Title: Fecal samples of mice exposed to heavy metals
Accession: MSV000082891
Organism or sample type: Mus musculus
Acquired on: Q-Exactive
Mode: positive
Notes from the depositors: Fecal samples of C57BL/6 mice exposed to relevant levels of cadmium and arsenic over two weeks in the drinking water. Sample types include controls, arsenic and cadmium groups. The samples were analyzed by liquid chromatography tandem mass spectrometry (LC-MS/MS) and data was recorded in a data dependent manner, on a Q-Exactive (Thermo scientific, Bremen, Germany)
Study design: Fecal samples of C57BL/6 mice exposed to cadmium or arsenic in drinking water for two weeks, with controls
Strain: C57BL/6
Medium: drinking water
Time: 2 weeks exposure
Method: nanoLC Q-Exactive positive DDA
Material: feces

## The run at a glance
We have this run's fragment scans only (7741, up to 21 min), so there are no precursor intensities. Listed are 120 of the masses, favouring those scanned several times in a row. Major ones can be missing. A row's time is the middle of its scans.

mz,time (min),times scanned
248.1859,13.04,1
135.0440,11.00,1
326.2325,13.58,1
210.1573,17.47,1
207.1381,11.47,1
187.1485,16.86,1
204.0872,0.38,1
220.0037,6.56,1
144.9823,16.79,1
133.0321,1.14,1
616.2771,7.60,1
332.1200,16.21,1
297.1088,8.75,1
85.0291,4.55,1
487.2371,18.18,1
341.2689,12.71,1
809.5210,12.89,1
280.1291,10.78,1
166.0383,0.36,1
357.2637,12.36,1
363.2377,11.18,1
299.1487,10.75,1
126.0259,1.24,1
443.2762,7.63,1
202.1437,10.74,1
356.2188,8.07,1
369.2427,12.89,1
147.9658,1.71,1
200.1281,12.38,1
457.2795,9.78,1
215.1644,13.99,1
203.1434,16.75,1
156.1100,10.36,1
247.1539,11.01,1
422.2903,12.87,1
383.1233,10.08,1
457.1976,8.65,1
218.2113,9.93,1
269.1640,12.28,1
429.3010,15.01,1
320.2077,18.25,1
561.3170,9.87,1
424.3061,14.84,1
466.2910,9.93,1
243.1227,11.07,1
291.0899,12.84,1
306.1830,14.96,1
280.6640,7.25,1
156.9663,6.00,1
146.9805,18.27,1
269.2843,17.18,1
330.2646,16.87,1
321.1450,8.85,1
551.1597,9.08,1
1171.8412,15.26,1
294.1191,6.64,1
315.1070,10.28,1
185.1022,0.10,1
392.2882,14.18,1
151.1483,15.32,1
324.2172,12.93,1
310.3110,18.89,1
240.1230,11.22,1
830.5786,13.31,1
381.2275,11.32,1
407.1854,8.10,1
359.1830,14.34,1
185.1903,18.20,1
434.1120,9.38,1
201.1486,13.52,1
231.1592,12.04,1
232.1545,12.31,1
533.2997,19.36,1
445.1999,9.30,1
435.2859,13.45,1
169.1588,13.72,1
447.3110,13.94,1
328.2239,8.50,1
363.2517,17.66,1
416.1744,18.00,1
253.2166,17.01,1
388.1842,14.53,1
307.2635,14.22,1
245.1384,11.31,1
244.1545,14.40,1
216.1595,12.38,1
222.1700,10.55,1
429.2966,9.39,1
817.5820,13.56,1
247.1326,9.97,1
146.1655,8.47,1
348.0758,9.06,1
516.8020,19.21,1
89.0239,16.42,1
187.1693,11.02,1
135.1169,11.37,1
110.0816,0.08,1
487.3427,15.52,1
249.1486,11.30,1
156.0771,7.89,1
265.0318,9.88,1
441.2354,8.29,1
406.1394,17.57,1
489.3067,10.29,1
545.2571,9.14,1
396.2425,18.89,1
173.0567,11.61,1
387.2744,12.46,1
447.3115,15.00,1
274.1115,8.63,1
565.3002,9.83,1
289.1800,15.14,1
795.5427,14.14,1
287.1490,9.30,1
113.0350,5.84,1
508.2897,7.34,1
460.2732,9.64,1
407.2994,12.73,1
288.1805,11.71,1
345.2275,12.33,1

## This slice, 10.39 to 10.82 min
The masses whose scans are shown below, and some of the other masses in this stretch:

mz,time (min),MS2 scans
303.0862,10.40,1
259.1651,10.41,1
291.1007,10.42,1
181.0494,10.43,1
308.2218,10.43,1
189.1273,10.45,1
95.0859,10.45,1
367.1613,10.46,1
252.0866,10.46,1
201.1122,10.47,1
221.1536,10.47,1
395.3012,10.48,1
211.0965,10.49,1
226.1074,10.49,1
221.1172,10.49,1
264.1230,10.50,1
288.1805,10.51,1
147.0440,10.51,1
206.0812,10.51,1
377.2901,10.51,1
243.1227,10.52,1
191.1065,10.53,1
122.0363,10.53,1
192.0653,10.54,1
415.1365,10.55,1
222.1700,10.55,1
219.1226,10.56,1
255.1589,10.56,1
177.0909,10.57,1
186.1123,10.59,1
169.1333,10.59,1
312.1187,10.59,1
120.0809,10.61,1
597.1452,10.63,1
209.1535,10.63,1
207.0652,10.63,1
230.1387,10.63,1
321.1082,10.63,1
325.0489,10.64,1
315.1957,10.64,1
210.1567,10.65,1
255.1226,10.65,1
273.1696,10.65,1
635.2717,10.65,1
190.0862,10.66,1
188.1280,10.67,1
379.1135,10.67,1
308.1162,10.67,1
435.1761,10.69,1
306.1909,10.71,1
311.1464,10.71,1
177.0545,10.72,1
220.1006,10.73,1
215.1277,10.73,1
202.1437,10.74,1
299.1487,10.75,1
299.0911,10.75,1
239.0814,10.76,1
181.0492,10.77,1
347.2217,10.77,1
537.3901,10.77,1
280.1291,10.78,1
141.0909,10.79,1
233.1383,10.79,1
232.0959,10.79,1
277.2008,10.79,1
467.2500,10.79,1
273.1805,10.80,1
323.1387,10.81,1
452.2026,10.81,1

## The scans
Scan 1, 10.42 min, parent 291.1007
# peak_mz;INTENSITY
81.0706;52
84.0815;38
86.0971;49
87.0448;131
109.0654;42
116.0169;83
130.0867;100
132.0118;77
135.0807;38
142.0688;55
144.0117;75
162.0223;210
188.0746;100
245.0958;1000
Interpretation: Mass differences fit CH2O2 to 245.0958. Formula candidates: C11H19N2O5S+, score 0.77. The first would be C11H18N2O5S as [M+H]+. If C11H19N2O5S+: fragment formulas: 245.0958 C10H17N2O3S+, 162.0223 C5H8NO3S+. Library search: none.

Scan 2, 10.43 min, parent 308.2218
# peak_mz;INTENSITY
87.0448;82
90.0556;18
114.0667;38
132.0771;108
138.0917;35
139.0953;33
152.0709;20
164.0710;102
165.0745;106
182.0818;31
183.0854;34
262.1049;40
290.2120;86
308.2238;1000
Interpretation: Mass differences fit H2O to 290.2120. Ion formula probably C18H30NO3+. This scan alone may not settle the call.

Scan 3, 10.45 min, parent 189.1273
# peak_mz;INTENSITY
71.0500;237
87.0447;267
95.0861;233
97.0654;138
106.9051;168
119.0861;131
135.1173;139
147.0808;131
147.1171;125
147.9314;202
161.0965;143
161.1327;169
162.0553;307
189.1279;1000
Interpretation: Mass differences fit CO to 161.1327, C2H4 to 161.0965, C2H2O to 147.1171, C3H6 to 147.0808. Fragments with one fitting formula: 161.1327 C12H17+, 135.1173 C10H15+, 97.0654 C6H9O+, 95.0861 C7H11+, 71.0500 C4H7O+. No formula scored well. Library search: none.

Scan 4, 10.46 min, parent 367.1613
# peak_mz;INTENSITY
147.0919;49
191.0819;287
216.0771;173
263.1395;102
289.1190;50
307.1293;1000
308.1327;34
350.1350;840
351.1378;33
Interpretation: Mass differences fit NH3 to 350.1350. Peaks explained: 350.1350 C16H20N3O6+, 307.1293 C15H19N2O5+, 289.1190 C15H17N2O4+, 263.1395 C14H19N2O3+, 216.0771 C11H10N3O2+, 191.0819 C10H11N2O2+. Likely formula C16H19N3O6 ([M+NH4]+, ion C16H23N4O6+).

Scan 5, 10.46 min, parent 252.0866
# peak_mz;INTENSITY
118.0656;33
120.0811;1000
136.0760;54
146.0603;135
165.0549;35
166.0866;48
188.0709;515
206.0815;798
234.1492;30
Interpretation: Mass differences fit CH2O2 to 206.0815, CH2O2 + H2O to 188.0709. Peaks explained: 206.0815 C11H12NO3+, 188.0709 C11H10NO2+, 166.0866 C9H12NO2+, 146.0603 C9H8NO+, 136.0760 C8H10NO+, 120.0811 C8H10N+. [M+H]+ of C12H13NO5, probably n-carboxyacetyl-d-phenylalanine, O=C(O)CC(=O)NC(Cc1ccccc1)C(=O)O.
Possible structures for C12H13NO5 [M+H]+ (probability):
0.75 n-carboxyacetyl-d-phenylalanine, O=C(O)CC(=O)NC(Cc1ccccc1)C(=O)O
0.25 none of these

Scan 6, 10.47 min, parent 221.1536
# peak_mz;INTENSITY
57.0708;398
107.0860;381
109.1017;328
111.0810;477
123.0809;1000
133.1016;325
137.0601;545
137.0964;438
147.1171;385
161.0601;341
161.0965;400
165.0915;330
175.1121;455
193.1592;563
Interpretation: Mass differences fit CO to 193.1592, C2H6O to 175.1121, C4H8 to 165.0915. Fragments with one fitting formula: 147.1171 C11H15+, 133.1016 C10H13+, 109.1017 C8H13+, 107.0860 C8H11+, 57.0708 C4H9+. No formula scored well. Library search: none.

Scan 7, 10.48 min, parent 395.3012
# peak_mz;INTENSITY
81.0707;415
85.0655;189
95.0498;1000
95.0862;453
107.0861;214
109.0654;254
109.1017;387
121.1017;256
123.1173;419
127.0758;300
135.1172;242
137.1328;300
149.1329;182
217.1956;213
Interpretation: Fragments with one fitting formula: 123.1173 C9H15+, 109.1017 C8H13+, 95.0862 C7H11+, 95.0498 C6H7O+, 81.0707 C6H9+. Formula candidates: C21H39N4O3+, score 0.09. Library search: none.

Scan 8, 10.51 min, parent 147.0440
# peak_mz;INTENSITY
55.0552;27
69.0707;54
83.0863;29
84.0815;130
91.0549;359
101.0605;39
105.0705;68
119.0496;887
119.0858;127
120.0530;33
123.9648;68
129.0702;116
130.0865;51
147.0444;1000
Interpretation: Mass differences fit CO to 119.0496. Fragments with one fitting formula: 91.0549 C7H7+, 84.0815 C5H10N+, 69.0707 C5H9+. Often a marker: 91.0549 (benzyl or tropylium); isomers are possible. No formula scored well. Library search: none.

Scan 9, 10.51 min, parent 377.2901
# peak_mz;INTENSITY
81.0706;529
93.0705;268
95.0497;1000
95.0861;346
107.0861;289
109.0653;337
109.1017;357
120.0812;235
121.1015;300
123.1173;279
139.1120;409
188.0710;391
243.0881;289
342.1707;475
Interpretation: Fragments with one fitting formula: 121.1015 C9H13+, 109.1017 C8H13+, 95.0861 C7H11+, 95.0497 C6H7O+, 81.0706 C6H9+. No formula scored well. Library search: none.

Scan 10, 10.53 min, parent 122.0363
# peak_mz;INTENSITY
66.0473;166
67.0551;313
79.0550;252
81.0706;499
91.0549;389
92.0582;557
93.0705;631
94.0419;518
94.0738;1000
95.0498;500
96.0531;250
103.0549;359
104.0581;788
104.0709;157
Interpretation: Mass differences fit CO to 94.0419. Fragments with one fitting formula: 67.0551 C5H7+. No formula scored well. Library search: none.

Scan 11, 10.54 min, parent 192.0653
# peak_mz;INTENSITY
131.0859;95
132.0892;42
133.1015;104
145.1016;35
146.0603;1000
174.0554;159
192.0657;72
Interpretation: Mass differences fit H2O to 174.0554, CH2O2 to 146.0603. Likely formula C10H9NO3 ([M+H]+, ion C10H10NO3+). This scan alone may not settle the call.
Possible structures for C10H9NO3 [M+H]+ (probability):
0.35 5-hydroxyindole-3-acetic acid, O=C(O)Cc1c[nH]c2ccc(O)cc12
0.10 (2-oxo-2,3-dihydro-1H-indol-3-yl)acetic acid, O=C(O)CC1C(O)=Nc2ccccc21
0.55 none of these

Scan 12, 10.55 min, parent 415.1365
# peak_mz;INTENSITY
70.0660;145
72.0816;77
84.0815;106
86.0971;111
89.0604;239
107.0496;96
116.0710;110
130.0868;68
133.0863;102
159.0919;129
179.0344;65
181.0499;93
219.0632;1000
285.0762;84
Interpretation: Fragments with one fitting formula: 159.0919 C10H11N2+, 116.0710 C5H10NO2+, 89.0604 C4H9O2+, 86.0971 C5H12N+, 70.0660 C4H8N+. Often a marker: 89.0604 (polyethylene glycol unit); isomers are possible. Formula candidates: C18H19N6O6+, score 0.15. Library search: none.

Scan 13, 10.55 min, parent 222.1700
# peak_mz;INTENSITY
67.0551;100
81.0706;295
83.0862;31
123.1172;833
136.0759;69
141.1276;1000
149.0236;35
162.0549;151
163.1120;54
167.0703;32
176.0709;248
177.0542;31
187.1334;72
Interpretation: Peaks explained: 141.1276 C9H17O+, 123.1172 C9H15+, 81.0706 C6H9+, 67.0551 C5H7+. Likely formula C10H20O4 ([M+NH4]+, ion C10H24NO4+).

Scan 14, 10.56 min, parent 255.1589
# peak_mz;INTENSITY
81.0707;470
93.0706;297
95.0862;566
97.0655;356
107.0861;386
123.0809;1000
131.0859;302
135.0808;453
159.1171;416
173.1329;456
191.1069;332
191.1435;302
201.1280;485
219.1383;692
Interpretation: Mass differences fit 2 H2O to 219.1383, 3 H2O to 201.1280, CH2O2 + H2O to 191.1435. Assigned ions: 219.1383 C14H19O2+, 123.0809 C8H11O+. Likely formula C14H22O4 ([M+H]+, ion C14H23O4+).

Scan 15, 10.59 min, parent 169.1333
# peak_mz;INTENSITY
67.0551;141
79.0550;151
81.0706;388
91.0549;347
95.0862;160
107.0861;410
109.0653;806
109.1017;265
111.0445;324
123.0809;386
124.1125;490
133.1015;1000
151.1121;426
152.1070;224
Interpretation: Mass differences fit NH3 to 152.1070, CH3NO to 124.1125. Assigned ions: 124.1125 C8H14N+, 109.0653 C7H9O+, 107.0861 C8H11+. Likely formula C9H16N2O ([M+H]+, ion C9H17N2O+).

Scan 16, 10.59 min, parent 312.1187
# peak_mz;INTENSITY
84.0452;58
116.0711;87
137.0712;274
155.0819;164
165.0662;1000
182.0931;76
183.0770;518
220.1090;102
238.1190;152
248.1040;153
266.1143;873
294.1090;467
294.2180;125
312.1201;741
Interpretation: Mass differences fit H2O to 294.1090, CH2O2 to 266.1143, CH2O2 + H2O to 248.1040, C5H7NO3 to 183.0770. Formula candidates: C13H18N3O6+, score 0.89. The first would be C13H17N3O6 as [M+H]+. If C13H18N3O6+: assigned ions: 294.1090 C13H16N3O5+, 266.1143 C12H16N3O4+, 183.0770 C8H11N2O3+, 165.0662 C8H9N2O2+, 155.0819 C7H11N2O2+, 137.0712 C7H9N2O+. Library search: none.

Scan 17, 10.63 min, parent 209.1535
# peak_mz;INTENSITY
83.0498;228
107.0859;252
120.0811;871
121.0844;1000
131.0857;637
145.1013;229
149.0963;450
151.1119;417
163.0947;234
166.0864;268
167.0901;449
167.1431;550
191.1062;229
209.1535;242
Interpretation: Mass differences fit C2H2O to 167.1431. Fragments with one fitting formula: 107.0859 C8H11+, 83.0498 C5H7O+. No formula scored well. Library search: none.

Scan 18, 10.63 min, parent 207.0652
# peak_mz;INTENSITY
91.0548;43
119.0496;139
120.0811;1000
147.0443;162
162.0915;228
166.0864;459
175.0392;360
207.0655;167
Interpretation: Mass differences fit CH4O to 175.0392, C2H4O2 to 147.0443. No formula scored well. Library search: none.

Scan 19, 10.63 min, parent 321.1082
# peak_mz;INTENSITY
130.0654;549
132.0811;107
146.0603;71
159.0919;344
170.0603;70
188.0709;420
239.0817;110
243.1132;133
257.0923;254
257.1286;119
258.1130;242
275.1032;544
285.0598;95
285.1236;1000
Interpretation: Mass differences fit CH2O2 to 275.1032, CH2O2 + H2O to 257.0923. Peaks explained: 275.1032 C14H15N2O4+, 188.0709 C11H10NO2+, 159.0919 C10H11N2+, 130.0654 C9H8N+. Composition C15H17N2O6+; not identified further.

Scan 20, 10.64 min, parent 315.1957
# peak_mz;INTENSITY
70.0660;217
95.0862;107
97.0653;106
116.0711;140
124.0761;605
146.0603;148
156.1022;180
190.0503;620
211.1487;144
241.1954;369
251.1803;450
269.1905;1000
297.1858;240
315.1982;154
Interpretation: Mass differences fit H2O to 297.1858, CH2O2 to 269.1905, CH2O2 + H2O to 251.1803, C2H2O3 to 241.1954. Fragments with one fitting formula: 95.0862 C7H11+, 70.0660 C4H8N+. Often a marker: 70.0660 (proline immonium); isomers are possible. No formula scored well. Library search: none.

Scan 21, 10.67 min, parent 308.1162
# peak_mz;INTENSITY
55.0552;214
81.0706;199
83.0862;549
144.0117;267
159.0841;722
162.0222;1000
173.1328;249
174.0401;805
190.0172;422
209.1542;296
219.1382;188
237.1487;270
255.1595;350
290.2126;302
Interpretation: Fragments: 174.0401 C6H8NO5+, 162.0222 C5H8NO3S+, 159.0841 C8H15OS+, 83.0862 C6H11+. Ion formula probably C12H22NO6S+.

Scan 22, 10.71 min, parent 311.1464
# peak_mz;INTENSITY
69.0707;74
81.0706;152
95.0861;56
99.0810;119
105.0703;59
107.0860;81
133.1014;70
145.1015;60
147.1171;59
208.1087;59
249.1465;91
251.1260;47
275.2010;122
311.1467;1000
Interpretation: Mass differences fit C2H4O2 to 251.1260. Fragments with one fitting formula: 145.1015 C11H13+, 133.1014 C10H13+, 107.0860 C8H11+, 81.0706 C6H9+, 69.0707 C5H9+. No formula scored well. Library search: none.

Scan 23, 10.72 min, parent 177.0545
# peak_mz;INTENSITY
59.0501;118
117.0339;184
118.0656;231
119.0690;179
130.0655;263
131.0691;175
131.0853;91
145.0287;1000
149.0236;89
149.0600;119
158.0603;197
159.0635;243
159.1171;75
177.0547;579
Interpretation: Mass differences fit CO to 149.0600, CH4O to 145.0287, C2H4O2 to 117.0339. Fragment formulas: 149.0600 C9H9O2+, 149.0236 C8H5O3+, 145.0287 C9H5O2+, 117.0339 C8H5O+. Likely formula C10H8O3 ([M+H]+, ion C10H9O3+).

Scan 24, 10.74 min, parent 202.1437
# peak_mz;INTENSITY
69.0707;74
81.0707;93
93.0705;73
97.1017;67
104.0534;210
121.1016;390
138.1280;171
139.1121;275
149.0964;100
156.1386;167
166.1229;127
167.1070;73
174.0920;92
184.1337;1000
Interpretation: Mass differences fit H2O to 184.1337, 2 H2O to 166.1229, CH2O2 to 156.1386, CH2O2 + H2O to 138.1280. Fragments: 184.1337 C10H18NO2+, 121.1016 C9H13+. Tentatively 10-amino-10-oxodecanoic acid, NC(=O)CCCCCCCCC(=O)O (C10H19NO3, [M+H]+).
Possible structures for C10H19NO3 [M+H]+ (probability):
0.60 10-amino-10-oxodecanoic acid, NC(=O)CCCCCCCCC(=O)O
0.08 8-amino-3,6-dimethyl-8-oxooctanoic acid, CC(CCC(C)CC(=O)O)CC(N)=O
0.32 none of these

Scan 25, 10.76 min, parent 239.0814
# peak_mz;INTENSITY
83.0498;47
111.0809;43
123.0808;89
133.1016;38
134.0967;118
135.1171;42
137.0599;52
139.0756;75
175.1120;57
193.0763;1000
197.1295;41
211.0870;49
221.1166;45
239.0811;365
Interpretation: Mass differences fit CH2O2 to 193.0763. Assigned ions: 211.0870 C13H11N2O+, 193.0763 C13H9N2+. Likely formula C14H10N2O2 ([M+H]+, ion C14H11N2O2+).
Possible structures for C14H10N2O2 [M+H]+ (probability):
0.21 1-phenazinylacetic acid, O=C(O)Cc1cccc2nc3ccccc3nc12
0.05 6-methylphenazine-1-carboxylic acid, Cc1cccc2nc3c(C(=O)O)cccc3nc12
0.74 none of these

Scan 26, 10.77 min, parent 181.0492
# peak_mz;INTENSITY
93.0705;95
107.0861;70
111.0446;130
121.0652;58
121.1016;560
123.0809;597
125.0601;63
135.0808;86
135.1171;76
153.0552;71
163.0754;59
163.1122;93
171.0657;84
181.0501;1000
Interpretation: Mass differences fit CO to 153.0552. Assigned product ions: 153.0552 C8H9O3+, 125.0601 C7H9O2+, 111.0446 C6H7O2+, 93.0705 C7H9+. Ion formula probably C9H9O4+. May be an in-source fragment.

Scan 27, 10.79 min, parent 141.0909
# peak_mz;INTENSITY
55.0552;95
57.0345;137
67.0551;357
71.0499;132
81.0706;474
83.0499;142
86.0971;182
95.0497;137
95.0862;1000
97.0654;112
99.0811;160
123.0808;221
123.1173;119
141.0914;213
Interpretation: Mass differences fit H2O to 123.0808, C2H2O to 99.0811, CH2O2 to 95.0862, C2H4O2 to 81.0706. Fragments with one fitting formula: 99.0811 C6H11O+, 95.0862 C7H11+, 83.0499 C5H7O+, 81.0706 C6H9+, 67.0551 C5H7+. No formula scored well. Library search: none.

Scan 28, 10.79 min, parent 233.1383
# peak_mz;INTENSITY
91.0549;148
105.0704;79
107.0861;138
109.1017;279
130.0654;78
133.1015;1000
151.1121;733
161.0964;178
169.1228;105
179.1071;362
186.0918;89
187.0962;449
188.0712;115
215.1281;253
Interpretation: Mass differences fit H2O to 215.1281, C2H6O to 187.0962, 3 H2O to 179.1071, CH2O2 + H2O to 169.1228. Assigned ions: 187.0962 C9H15O4+, 179.1071 C11H15O2+, 151.1121 C10H15O+, 133.1015 C10H13+. [M+H]+ of C11H20O5; a weak lead is 3-hydroxyundecanedioic acid, O=C(O)CCCCCCCC(O)CC(=O)O or something close to it.
Possible structures for C11H20O5 [M+H]+ (probability):
0.32 3-hydroxyundecanedioic acid, O=C(O)CCCCCCCC(O)CC(=O)O
0.68 none of these

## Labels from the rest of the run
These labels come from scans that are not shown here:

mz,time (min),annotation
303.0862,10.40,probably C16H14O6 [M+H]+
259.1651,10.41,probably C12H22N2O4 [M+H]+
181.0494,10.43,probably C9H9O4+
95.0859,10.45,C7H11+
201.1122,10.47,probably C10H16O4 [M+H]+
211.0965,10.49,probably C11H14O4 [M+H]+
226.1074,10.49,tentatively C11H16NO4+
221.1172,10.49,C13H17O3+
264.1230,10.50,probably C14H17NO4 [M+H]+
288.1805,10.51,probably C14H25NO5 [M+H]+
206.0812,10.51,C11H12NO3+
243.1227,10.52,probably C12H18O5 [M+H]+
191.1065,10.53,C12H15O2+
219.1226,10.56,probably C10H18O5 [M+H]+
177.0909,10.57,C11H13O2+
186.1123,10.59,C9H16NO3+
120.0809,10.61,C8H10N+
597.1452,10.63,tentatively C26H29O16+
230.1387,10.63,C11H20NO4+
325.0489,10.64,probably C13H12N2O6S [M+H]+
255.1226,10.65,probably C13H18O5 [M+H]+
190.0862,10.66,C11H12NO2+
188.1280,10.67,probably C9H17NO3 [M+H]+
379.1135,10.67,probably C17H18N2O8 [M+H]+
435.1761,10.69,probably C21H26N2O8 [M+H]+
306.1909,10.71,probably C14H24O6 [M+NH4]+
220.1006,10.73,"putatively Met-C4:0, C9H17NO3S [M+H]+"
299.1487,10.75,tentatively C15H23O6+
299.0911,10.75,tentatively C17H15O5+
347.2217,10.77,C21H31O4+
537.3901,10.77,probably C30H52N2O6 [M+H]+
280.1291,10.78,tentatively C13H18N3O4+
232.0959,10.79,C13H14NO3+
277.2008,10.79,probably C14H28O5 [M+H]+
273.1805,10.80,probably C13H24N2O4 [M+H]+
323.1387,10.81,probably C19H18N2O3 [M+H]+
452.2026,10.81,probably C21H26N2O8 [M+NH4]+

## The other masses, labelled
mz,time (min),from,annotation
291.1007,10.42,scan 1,unassigned
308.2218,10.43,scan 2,tentatively C18H30NO3+
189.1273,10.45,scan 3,unassigned
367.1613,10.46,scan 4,probably C16H19N3O6 [M+NH4]+
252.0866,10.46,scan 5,"likely n-carboxyacetyl-d-phenylalanine, C12H13NO5 [M+H]+"
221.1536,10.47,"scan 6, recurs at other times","unassigned (perhaps background, or a peak's tail)"
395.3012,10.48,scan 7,unassigned
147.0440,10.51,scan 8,unassigned
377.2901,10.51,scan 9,unassigned
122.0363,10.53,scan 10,unassigned
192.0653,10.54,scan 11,probably C10H9NO3 [M+H]+
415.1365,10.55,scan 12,unassigned
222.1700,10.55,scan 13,probably C10H20O4 [M+NH4]+
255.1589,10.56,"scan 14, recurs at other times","probably C14H22O4 [M+H]+ (perhaps background, or a peak's tail)"
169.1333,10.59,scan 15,probably C9H16N2O [M+H]+
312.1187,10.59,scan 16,unassigned
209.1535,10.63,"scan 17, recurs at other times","unassigned (perhaps background, or a peak's tail)"
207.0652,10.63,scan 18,unassigned
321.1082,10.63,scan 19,C15H17N2O6+
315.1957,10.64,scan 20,unassigned
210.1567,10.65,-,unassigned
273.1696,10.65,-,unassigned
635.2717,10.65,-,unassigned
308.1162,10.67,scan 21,tentatively C12H22NO6S+
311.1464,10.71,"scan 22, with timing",probably [M+Na]+ of the molecule that gives 306.1909 (C14H24O6)
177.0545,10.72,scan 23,probably C10H8O3 [M+H]+
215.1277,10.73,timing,probably [M+H-H2O]+ of the molecule that gives 233.1383 (tentatively 3-hydroxyundecanedioic acid or an isomer)
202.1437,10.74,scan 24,"tentatively 10-amino-10-oxodecanoic acid, C10H19NO3 [M+H]+"
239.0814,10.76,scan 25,probably C14H10N2O2 [M+H]+
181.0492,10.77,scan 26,tentatively C9H9O4+
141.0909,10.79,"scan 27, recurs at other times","unassigned (perhaps background, or a peak's tail)"
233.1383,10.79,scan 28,"tentatively 3-hydroxyundecanedioic acid or an isomer, C11H20O5 [M+H]+"
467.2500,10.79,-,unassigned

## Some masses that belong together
- At 10.71 min, 2 masses probably come from one molecule, C14H24O6: 306.1909 [M+NH4]+ and 311.1464 [M+Na]+.
- At 10.79 min, 2 masses probably come from one molecule, tentatively 3-hydroxyundecanedioic acid or an isomer (C11H20O5): 233.1383 [M+H]+ and 215.1277 [M+H-H2O]+.